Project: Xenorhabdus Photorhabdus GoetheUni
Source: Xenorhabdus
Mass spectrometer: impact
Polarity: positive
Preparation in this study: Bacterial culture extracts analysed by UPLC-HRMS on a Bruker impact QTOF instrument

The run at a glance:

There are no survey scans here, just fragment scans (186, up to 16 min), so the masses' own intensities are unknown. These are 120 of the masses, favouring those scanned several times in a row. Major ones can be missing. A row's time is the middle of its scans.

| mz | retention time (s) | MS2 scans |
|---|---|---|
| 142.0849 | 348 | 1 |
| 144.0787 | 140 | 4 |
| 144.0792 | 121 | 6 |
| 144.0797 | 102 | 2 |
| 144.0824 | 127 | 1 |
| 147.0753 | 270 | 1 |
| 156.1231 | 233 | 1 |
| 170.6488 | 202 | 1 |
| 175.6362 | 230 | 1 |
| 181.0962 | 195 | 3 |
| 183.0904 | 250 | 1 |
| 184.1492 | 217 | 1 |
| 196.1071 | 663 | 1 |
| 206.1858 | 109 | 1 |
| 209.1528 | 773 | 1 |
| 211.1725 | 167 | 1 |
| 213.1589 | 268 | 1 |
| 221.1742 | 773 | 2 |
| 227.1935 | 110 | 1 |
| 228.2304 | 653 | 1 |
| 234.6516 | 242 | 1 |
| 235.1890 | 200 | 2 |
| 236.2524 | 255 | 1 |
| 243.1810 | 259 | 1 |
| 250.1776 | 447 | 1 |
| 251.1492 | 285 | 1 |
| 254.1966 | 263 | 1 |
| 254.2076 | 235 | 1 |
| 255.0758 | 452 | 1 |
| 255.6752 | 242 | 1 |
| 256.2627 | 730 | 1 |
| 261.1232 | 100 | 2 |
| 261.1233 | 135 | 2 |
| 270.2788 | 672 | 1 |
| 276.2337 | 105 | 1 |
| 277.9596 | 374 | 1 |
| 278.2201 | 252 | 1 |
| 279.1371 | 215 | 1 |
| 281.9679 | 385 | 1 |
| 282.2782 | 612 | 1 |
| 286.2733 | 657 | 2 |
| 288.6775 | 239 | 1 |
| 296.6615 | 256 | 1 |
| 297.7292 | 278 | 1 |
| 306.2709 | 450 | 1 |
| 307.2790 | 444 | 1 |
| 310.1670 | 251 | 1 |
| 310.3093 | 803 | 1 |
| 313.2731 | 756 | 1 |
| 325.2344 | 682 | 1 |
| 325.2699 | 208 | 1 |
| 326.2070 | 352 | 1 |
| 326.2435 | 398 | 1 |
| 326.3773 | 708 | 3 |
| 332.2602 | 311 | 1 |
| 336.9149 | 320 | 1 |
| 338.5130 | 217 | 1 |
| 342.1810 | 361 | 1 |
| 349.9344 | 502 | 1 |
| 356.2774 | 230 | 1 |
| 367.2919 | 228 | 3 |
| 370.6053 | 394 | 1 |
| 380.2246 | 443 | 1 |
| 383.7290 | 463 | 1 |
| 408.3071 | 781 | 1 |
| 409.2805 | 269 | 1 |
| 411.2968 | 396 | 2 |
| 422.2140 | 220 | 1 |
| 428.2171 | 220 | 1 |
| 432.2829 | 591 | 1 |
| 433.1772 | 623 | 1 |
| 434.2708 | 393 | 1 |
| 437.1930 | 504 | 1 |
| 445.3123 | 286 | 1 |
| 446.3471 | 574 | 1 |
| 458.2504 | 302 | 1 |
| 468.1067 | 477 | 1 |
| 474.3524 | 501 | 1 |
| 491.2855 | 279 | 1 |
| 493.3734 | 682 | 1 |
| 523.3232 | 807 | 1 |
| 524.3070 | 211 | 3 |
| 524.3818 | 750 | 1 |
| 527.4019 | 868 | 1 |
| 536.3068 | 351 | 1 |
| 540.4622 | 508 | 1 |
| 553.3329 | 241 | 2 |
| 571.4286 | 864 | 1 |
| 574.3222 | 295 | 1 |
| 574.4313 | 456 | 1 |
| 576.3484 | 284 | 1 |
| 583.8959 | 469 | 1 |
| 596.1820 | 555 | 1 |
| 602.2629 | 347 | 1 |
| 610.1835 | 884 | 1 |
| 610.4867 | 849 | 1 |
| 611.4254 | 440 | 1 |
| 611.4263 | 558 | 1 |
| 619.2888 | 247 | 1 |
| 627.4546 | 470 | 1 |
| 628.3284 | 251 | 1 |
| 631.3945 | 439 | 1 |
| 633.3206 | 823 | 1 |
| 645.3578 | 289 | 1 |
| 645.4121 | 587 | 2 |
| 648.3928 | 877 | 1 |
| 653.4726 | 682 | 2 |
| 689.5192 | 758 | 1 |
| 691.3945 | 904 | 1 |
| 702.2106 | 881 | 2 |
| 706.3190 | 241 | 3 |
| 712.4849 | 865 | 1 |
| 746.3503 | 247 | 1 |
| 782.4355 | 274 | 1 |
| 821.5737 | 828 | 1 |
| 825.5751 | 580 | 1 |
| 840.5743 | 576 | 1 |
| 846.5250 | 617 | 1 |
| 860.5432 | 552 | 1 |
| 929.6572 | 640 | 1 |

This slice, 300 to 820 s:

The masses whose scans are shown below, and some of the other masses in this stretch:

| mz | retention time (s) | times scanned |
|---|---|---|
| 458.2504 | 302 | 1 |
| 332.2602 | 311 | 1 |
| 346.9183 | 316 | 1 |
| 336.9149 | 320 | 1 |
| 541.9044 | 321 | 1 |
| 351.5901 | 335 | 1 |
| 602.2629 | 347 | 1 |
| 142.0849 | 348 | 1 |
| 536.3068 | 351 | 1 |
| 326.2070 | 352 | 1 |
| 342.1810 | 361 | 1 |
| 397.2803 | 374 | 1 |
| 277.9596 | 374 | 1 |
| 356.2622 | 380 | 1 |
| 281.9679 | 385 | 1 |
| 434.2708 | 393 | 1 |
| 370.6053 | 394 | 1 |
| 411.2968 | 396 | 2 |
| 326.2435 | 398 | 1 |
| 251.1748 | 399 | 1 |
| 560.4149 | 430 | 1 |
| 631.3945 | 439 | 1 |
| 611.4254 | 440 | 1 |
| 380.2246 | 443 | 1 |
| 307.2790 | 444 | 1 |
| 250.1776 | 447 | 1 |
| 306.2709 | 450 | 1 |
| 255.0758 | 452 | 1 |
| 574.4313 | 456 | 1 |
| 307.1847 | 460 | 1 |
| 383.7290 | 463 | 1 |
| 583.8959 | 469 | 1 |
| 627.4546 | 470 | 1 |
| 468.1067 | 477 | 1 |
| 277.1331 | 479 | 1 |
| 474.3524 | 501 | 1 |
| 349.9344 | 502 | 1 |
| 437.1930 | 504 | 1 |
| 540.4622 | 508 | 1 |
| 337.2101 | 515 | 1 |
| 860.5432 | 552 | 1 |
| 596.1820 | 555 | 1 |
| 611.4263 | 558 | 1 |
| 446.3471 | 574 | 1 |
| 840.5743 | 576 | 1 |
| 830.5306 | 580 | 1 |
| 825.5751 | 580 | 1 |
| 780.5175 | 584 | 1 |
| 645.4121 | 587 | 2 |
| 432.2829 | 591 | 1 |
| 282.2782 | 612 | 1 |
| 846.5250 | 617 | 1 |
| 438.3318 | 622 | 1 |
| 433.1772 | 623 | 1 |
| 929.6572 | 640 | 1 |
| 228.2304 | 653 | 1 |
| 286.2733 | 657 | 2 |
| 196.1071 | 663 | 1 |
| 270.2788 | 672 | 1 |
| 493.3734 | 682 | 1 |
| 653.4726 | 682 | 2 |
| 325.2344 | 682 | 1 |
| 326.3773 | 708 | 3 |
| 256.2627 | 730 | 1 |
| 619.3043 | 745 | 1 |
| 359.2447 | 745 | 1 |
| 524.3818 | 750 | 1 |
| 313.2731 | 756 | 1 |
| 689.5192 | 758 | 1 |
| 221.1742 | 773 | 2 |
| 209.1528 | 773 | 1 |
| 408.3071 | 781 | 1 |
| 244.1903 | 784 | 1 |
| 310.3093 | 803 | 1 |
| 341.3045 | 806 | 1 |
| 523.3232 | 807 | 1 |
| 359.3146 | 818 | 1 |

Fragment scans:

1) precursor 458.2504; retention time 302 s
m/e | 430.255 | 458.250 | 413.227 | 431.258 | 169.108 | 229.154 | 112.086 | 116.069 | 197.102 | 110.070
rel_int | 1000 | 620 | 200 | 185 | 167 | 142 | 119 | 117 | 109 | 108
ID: Best ion formula, uncertain: C22H32N7O4+. (p = 0.71).
Peaks: 110.070 = C5H8N3+; 112.086 = C5H10N3+; 116.069 = C5H10NO2+; 197.102 = C8H13N4O2+; 413.227 = C21H29N6O3+ (loss of CH3NO); 430.255 = C21H32N7O3+ (loss of CO); 458.250 = C22H32N7O4+ (precursor)

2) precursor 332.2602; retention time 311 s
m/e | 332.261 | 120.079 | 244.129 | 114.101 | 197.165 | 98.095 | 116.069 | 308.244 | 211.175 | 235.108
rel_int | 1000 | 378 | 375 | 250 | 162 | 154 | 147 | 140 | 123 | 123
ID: Low-mass fragments fit 116.069 C5H10NO2+, 98.095 C6H12N+.

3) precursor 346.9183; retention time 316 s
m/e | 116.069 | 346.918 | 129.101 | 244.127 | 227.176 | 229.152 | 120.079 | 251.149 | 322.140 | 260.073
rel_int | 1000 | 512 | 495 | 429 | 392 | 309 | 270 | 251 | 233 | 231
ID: Low-mass fragments fit 116.069 C5H10NO2+.

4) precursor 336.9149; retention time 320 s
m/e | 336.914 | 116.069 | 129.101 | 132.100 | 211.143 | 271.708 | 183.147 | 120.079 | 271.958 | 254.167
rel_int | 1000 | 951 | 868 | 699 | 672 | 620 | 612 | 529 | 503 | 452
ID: Low-mass fragments fit 116.069 C5H10NO2+.

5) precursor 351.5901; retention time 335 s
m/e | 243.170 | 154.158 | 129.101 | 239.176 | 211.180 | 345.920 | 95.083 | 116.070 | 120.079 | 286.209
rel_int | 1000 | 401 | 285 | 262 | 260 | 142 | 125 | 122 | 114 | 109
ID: Low-mass fragments fit 116.070 C5H10NO2+.

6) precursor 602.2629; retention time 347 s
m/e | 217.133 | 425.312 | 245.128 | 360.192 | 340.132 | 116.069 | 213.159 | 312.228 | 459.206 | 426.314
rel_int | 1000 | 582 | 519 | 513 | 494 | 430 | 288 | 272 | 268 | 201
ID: Ion C29H40N5O7S+, likely [M+H]+ of C29H39N5O7S; structure open. (p = 0.94). Likely class: Polypeptides.
Peaks: 116.069 = C5H10NO2+; 213.159 = C11H21N2O2+
Ranked candidates for C29H39N5O7S [M+H]+: 0.21 CSCCC(NC(=O)C1CCC(=O)N1)C(=O)N1CCCC1C(=O)NC(Cc1ccccc1)C(=O)N1CCCC1C(=O)O (in silico); 0.79 other

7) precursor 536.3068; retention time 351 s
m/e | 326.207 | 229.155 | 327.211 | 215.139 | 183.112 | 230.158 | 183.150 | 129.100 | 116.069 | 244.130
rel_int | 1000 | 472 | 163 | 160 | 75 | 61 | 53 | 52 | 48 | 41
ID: Ion C26H42N5O7+, likely [M+H]+ of C26H41N5O7; structure open. (p = 0.96). Likely class: Polypeptides.
Peaks: 116.069 = C5H10NO2+; 129.100 = C6H13N2O+; 183.112 = C9H15N2O2+; 244.130 = C15H18NO2+
Ranked candidates for C26H41N5O7 [M+H]+: 0.10 CCC(C)C(NC(=O)C1CCCN1C(=O)C1CCCN1C(=O)C(NC(=O)C1CCC(=O)N1)C(C)C)C(=O)O (in silico); 0.06 CC(C)CC(NC(=O)C1CCCN1C(=O)C1CCCN1C(=O)C(NC(=O)C1CCC(=O)N1)C(C)C)C(=O)O (in silico); 0.84 other

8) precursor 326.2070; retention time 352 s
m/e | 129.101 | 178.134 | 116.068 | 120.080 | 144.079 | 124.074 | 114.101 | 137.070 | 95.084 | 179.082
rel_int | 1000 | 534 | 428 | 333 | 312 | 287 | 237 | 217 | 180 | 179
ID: Low-mass fragments fit 116.068 C5H10NO2+. Tentative formulas, best first: C16H28N3O4+, score 0.21.

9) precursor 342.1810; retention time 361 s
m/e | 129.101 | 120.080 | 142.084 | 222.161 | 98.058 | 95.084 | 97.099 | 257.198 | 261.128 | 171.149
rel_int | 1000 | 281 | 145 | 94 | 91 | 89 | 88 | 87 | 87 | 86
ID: Low-mass fragments fit 97.099 C7H13+. Tentative formulas, best first: C19H24N3O3+, score 0.20.

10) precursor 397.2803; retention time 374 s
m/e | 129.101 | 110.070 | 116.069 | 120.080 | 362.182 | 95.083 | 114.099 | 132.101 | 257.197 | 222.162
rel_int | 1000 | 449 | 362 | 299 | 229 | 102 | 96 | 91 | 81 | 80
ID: Low-mass fragments fit 116.069 C5H10NO2+.

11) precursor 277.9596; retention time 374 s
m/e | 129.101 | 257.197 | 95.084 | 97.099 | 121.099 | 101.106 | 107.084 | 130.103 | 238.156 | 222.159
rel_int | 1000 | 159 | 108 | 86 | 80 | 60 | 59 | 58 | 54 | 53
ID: Unassigned.

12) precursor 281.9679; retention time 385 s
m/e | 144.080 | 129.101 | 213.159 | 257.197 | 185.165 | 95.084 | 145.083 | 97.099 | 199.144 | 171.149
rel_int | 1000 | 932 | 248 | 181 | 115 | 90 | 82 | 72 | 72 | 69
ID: Unknown.

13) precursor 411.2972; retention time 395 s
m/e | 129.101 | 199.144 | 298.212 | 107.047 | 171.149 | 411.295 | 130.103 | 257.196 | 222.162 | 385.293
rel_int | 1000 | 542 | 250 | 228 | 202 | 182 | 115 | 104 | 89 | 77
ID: Low-mass fragments fit 171.149 C9H19N2O+. Tentative formulas, best first: C26H39N2O2+, score 0.21.

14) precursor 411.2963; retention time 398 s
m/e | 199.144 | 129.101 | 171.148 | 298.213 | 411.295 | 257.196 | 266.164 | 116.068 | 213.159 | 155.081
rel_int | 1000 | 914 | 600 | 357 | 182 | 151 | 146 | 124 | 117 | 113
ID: Low-mass fragments fit 116.068 C5H10NO2+. Tentative formulas, best first: C26H39N2O2+, score 0.12.

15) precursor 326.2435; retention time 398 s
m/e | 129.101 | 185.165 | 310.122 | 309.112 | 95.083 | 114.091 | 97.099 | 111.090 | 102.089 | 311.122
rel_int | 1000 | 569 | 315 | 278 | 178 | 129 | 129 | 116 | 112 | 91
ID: Low-mass fragments fit 97.099 C7H13+.

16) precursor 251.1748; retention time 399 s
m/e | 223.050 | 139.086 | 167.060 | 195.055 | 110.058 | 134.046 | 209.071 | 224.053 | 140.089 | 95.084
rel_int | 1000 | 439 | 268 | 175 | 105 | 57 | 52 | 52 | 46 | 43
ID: Best ion formula, uncertain: C14H23N2O2+. This scan alone may not settle the call. Much of the strong signal is not assigned to this ion.

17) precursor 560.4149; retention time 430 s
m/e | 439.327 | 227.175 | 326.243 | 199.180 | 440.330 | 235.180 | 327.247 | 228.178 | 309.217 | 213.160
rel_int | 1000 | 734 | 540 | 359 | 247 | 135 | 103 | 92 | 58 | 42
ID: Ion C31H54N5O4+, likely [M+H]+ of C31H53N5O4; structure open. (p = 0.71).
Peaks: 199.180 = C11H23N2O+; 235.180 = C14H23N2O+
Ranked candidates for C31H53N5O4 [M+H]+: 0.08 CNC(C(=O)NC(C(=O)N(C)C(C(=O)N(C)C(C(=O)NCCc1ccccc1)C(C)C)C(C)C)C(C)C)C(C)C; 0.03 CC(C)CC(C(=O)NC(C(=O)N(C)C(C(=O)NCCc1ccccc1)C(C)C)C(C)C)N(C)C(=O)C(N)C(C)C (in silico); 0.03 CNC(CC(C)C)C(=O)NC(C(=O)NC(C(=O)N(C)C(C(=O)NCCc1ccccc1)C(C)C)C(C)C)C(C)C (in silico); 0.86 other

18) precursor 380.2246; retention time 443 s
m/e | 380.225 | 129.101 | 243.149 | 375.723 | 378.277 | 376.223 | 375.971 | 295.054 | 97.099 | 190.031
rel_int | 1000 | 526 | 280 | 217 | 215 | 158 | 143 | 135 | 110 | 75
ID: Low-mass fragments fit 97.099 C7H13+.

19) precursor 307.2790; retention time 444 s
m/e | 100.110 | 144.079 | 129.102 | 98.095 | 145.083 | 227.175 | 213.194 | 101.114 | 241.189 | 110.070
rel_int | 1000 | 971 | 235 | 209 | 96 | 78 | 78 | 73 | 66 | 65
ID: Low-mass fragments fit 100.110 C6H14N+, 98.095 C6H12N+.

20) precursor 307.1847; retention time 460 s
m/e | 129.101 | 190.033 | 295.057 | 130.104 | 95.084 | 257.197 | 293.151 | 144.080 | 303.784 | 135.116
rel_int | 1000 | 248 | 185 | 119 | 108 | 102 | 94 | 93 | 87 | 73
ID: Tentative formulas, best first: C13H27N2O6+, score 0.15.

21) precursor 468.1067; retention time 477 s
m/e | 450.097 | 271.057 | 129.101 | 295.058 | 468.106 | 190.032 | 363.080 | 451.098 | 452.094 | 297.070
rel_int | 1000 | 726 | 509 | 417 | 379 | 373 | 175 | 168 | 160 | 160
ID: Best ion formula, uncertain: C20H26N3O4S3+. (p = 0.68).
Peaks: 129.101 = C6H13N2O+; 450.097 = C20H24N3O3S3+ (loss of H2O); 468.106 = C20H26N3O4S3+ (precursor)
Ranked candidates for C20H25N3O4S3 [M+H]+: 0.11 COC(=O)C1(C)CSC(CC(O)C2CSC(C3CSC(c4ccccc4O)=N3)N2)=N1 (in silico); 0.89 other

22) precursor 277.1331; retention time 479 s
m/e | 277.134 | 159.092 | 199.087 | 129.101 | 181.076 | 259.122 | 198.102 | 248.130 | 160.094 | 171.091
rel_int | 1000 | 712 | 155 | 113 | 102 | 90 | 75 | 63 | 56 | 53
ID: Best ion formula, uncertain: C18H17N2O+. This scan alone may not settle the call.

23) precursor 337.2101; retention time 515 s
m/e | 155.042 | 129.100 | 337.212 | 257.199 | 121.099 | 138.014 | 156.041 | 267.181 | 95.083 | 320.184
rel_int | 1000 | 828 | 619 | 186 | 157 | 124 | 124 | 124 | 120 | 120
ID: Precursor loses NH3 to 320.184. Tentative formulas, best first: C18H29N2O4+, score 0.85. The first would be C18H28N2O4 as [M+H]+. Assuming C18H29N2O4+: assigned product ions: 320.184 C18H26NO4+, 257.199 C17H25N2+, 155.042 C6H7N2O3+, 129.100 C6H13N2O+, 121.099 C9H13+.

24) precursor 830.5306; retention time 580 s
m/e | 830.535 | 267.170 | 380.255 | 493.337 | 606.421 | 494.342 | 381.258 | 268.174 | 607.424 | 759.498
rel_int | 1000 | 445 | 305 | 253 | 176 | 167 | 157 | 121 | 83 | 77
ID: Ion C41H73N7NaO9+, likely [M+Na]+ of C41H73N7O9; structure open. This ion alone may not settle the call. (p = 0.78)

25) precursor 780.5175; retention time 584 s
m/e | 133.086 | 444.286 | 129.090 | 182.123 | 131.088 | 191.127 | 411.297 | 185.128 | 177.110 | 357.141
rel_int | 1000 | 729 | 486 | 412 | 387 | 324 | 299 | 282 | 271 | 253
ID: Tentatively Taxlllaid E, CC(C)CC(=O)NC1C(=O)NC(C)C(=O)NC(CC(C)C)C(=O)NC(CC(C)C)C(=O)NC(CC(C)C)C(=O)NC(CC(C)C)C(=O)NC(C)C(=O)OC1C or a related isomer (C39H69N7O9, [M+H]+). This scan alone may not settle the call. (p = 0.52).
Peaks: 129.090 = C7H13O2+; 185.128 = C9H17N2O2+

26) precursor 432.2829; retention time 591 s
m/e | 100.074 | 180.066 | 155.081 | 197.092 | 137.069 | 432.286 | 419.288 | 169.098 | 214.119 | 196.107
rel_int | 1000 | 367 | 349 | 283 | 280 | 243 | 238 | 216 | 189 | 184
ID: Tentative formulas, best first: C24H38N3O4+, score 0.15.

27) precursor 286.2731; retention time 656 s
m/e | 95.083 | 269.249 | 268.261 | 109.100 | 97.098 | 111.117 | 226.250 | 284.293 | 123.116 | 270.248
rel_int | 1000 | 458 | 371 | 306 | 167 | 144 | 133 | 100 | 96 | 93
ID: Ion C17H36NO2+, likely [M+H]+ of C17H35NO2; structure open. (p = 0.79).
Peaks: 95.083 = C7H11+; 109.100 = C8H13+; 111.117 = C8H15+; 123.116 = C9H15+; 226.250 = C15H32N+ (loss of C2H4O2); 268.261 = C17H34NO+ (loss of H2O)

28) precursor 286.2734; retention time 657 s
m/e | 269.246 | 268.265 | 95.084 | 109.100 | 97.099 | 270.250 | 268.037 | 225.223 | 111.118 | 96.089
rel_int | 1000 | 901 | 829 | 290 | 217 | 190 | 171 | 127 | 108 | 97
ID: The ion is C17H36NO2+. (p = 0.99).
Peaks: 95.084 = C7H11+; 97.099 = C7H13+; 109.100 = C8H13+; 269.246 = C17H33O2+ (loss of NH3)

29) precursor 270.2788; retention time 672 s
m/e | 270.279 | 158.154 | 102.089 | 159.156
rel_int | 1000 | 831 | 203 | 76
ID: Ion C17H36NO+, likely [M+H]+ of C17H35NO; structure open. (p = 0.95).
Peaks: 102.089 = C5H12NO+; 158.154 = C9H20NO+; 270.279 = C17H36NO+ (precursor)
Ranked candidates for C17H35NO [M+H]+: 0.14 N-octylnonanamide, CCCCCCCCNC(=O)CCCCCCCC; 0.09 N-(2-ethylhexyl)-3,5,5-trimethylhexanamide, CCCCC(CC)CNC(=O)CC(C)CC(C)(C)C; 0.06 7-methyl-N-octyloctanamide, CCCCCCCCNC(=O)CCCCCC(C)C; 0.71 other

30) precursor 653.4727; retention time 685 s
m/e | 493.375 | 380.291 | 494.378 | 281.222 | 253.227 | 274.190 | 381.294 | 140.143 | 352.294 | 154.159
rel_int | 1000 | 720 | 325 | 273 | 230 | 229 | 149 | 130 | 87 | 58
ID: Low-mass fragments fit 154.159 C10H20N+, 140.143 C9H18N+.

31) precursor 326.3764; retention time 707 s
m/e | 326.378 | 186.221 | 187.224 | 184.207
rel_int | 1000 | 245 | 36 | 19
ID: [M]+ of C22H48N: Didecyl-dimethylammonium, CCCCCCCCCC[N+](C)(C)CCCCCCCCCC, or an isomer much like it. (p = 0.96). Likely class: Organonitrogen compounds.
Peaks: 186.221 = C12H28N+; 326.378 = C22H48N+ (precursor)

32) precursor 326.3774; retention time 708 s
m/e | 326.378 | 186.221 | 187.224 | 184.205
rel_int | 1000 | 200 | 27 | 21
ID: [M]+ of C22H48N: Didecyl-dimethylammonium, CCCCCCCCCC[N+](C)(C)CCCCCCCCCC, or an isomer much like it. (p = 0.96). Likely class: Organonitrogen compounds.
Peaks: 184.205 = C12H26N+; 186.221 = C12H28N+; 326.378 = C22H48N+ (precursor)

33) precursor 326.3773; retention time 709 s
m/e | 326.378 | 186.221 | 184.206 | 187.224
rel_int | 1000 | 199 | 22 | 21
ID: [M]+ of C22H48N: Didecyl-dimethylammonium, CCCCCCCCCC[N+](C)(C)CCCCCCCCCC, or an isomer much like it. (p = 0.96). Likely class: Organonitrogen compounds.
Peaks: 184.206 = C12H26N+; 186.221 = C12H28N+; 326.378 = C22H48N+ (precursor)

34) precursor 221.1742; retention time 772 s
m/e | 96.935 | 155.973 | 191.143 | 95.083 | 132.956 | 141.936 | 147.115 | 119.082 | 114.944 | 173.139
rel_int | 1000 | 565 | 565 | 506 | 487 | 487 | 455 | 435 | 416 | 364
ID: Unassigned.

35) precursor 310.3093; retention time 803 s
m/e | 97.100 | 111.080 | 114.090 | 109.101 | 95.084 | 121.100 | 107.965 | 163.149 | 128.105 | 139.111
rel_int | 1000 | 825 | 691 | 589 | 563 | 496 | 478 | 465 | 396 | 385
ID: Best ion formula, uncertain: C20H40NO+. (p = 0.86).
Peaks: 95.084 = C7H11+; 97.100 = C7H13+; 109.101 = C8H13+; 111.080 = C7H11O+; 114.090 = C6H12NO+; 121.100 = C9H13+; 128.105 = C7H14NO+; 139.111 = C9H15O+

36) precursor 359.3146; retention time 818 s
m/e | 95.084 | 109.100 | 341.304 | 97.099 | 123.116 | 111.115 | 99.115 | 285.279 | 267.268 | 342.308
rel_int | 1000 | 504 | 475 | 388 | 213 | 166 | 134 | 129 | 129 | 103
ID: [M+H]+ of MG 18:0, C21H42O4. (p = 0.90).
Peaks: 95.084 = C7H11+; 97.099 = C7H13+; 99.115 = C7H15+; 109.100 = C8H13+; 111.115 = C8H15+; 123.116 = C9H15+; 267.268 = C18H35O+ (loss of C3H8O3); 285.279 = C18H37O2+ (loss of C3H6O2); 341.304 = C21H41O3+ (loss of H2O)

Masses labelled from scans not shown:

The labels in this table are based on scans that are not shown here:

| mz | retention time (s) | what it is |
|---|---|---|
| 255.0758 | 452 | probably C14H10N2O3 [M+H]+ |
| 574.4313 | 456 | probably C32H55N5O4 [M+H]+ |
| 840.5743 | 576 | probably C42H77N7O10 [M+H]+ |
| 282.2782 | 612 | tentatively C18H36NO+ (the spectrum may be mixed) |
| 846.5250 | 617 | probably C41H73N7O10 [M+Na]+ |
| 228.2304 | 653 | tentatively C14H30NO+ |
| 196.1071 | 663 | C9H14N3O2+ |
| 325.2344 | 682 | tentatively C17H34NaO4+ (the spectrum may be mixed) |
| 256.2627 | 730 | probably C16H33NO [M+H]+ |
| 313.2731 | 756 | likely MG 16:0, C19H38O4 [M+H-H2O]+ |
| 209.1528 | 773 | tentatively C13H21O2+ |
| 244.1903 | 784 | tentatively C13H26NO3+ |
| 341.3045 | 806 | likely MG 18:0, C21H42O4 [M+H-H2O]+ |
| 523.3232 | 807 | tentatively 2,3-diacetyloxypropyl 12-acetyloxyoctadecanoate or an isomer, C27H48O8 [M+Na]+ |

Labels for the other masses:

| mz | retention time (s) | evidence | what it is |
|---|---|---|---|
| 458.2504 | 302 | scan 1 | tentatively C22H32N7O4+ |
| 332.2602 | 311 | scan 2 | unknown |
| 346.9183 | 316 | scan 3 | unknown |
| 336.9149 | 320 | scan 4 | unknown |
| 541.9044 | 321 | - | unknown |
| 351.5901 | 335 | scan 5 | unknown |
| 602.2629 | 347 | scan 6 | probably C29H39N5O7S [M+H]+ |
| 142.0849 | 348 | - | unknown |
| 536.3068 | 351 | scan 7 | probably C26H41N5O7 [M+H]+ |
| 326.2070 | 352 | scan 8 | unknown |
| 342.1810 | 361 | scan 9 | unknown |
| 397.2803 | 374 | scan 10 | unknown |
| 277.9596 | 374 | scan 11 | unknown |
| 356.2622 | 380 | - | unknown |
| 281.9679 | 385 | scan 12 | unknown |
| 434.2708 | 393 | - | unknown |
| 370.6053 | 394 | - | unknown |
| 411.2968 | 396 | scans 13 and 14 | unknown |
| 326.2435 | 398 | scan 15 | unknown |
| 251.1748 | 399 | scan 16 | tentatively C14H23N2O2+ (the spectrum may be mixed) |
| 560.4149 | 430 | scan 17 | probably C31H53N5O4 [M+H]+ |
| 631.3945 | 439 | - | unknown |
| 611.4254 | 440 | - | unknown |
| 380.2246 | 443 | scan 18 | unknown |
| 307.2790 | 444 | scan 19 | unknown |
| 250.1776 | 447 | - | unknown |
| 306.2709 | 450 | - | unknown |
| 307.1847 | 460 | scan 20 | unknown |
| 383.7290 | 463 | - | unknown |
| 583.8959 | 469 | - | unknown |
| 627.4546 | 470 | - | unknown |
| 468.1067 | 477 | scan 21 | tentatively C20H26N3O4S3+ |
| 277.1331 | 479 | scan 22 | tentatively C18H17N2O+ |
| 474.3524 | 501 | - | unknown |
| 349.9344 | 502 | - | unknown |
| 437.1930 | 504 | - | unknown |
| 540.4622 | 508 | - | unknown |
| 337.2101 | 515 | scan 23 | unknown |
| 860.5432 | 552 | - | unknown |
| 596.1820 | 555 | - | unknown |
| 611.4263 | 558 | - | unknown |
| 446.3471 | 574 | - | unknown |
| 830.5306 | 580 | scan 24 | probably C41H73N7O9 [M+Na]+ |
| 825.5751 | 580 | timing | probably [M+NH4]+ of the molecule that gives 830.5306 (C41H73N7O9) |
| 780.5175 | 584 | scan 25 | tentatively Taxlllaid E or an isomer, C39H69N7O9 [M+H]+ |
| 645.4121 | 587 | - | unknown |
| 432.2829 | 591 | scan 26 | unknown |
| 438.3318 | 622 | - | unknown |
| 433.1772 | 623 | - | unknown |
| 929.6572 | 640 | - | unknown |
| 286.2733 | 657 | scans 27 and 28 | probably C17H35NO2 [M+H]+ |
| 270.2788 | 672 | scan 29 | probably C17H35NO [M+H]+ |
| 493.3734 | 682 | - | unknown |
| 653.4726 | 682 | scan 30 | unknown |
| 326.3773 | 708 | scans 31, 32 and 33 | Didecyl-dimethylammonium or an isomer, C22H48N [M]+, usually a lab contaminant |
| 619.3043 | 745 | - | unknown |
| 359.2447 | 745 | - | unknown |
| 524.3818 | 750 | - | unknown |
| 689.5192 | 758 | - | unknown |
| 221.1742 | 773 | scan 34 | unknown |
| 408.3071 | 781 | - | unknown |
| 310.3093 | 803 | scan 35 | tentatively C20H40NO+ |
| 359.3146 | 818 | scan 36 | MG 18:0, C21H42O4 [M+H]+ |

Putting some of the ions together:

- At 580 s, 2 masses probably come from one molecule, C41H73N7O9: 830.5306 [M+Na]+ and 825.5751 [M+NH4]+.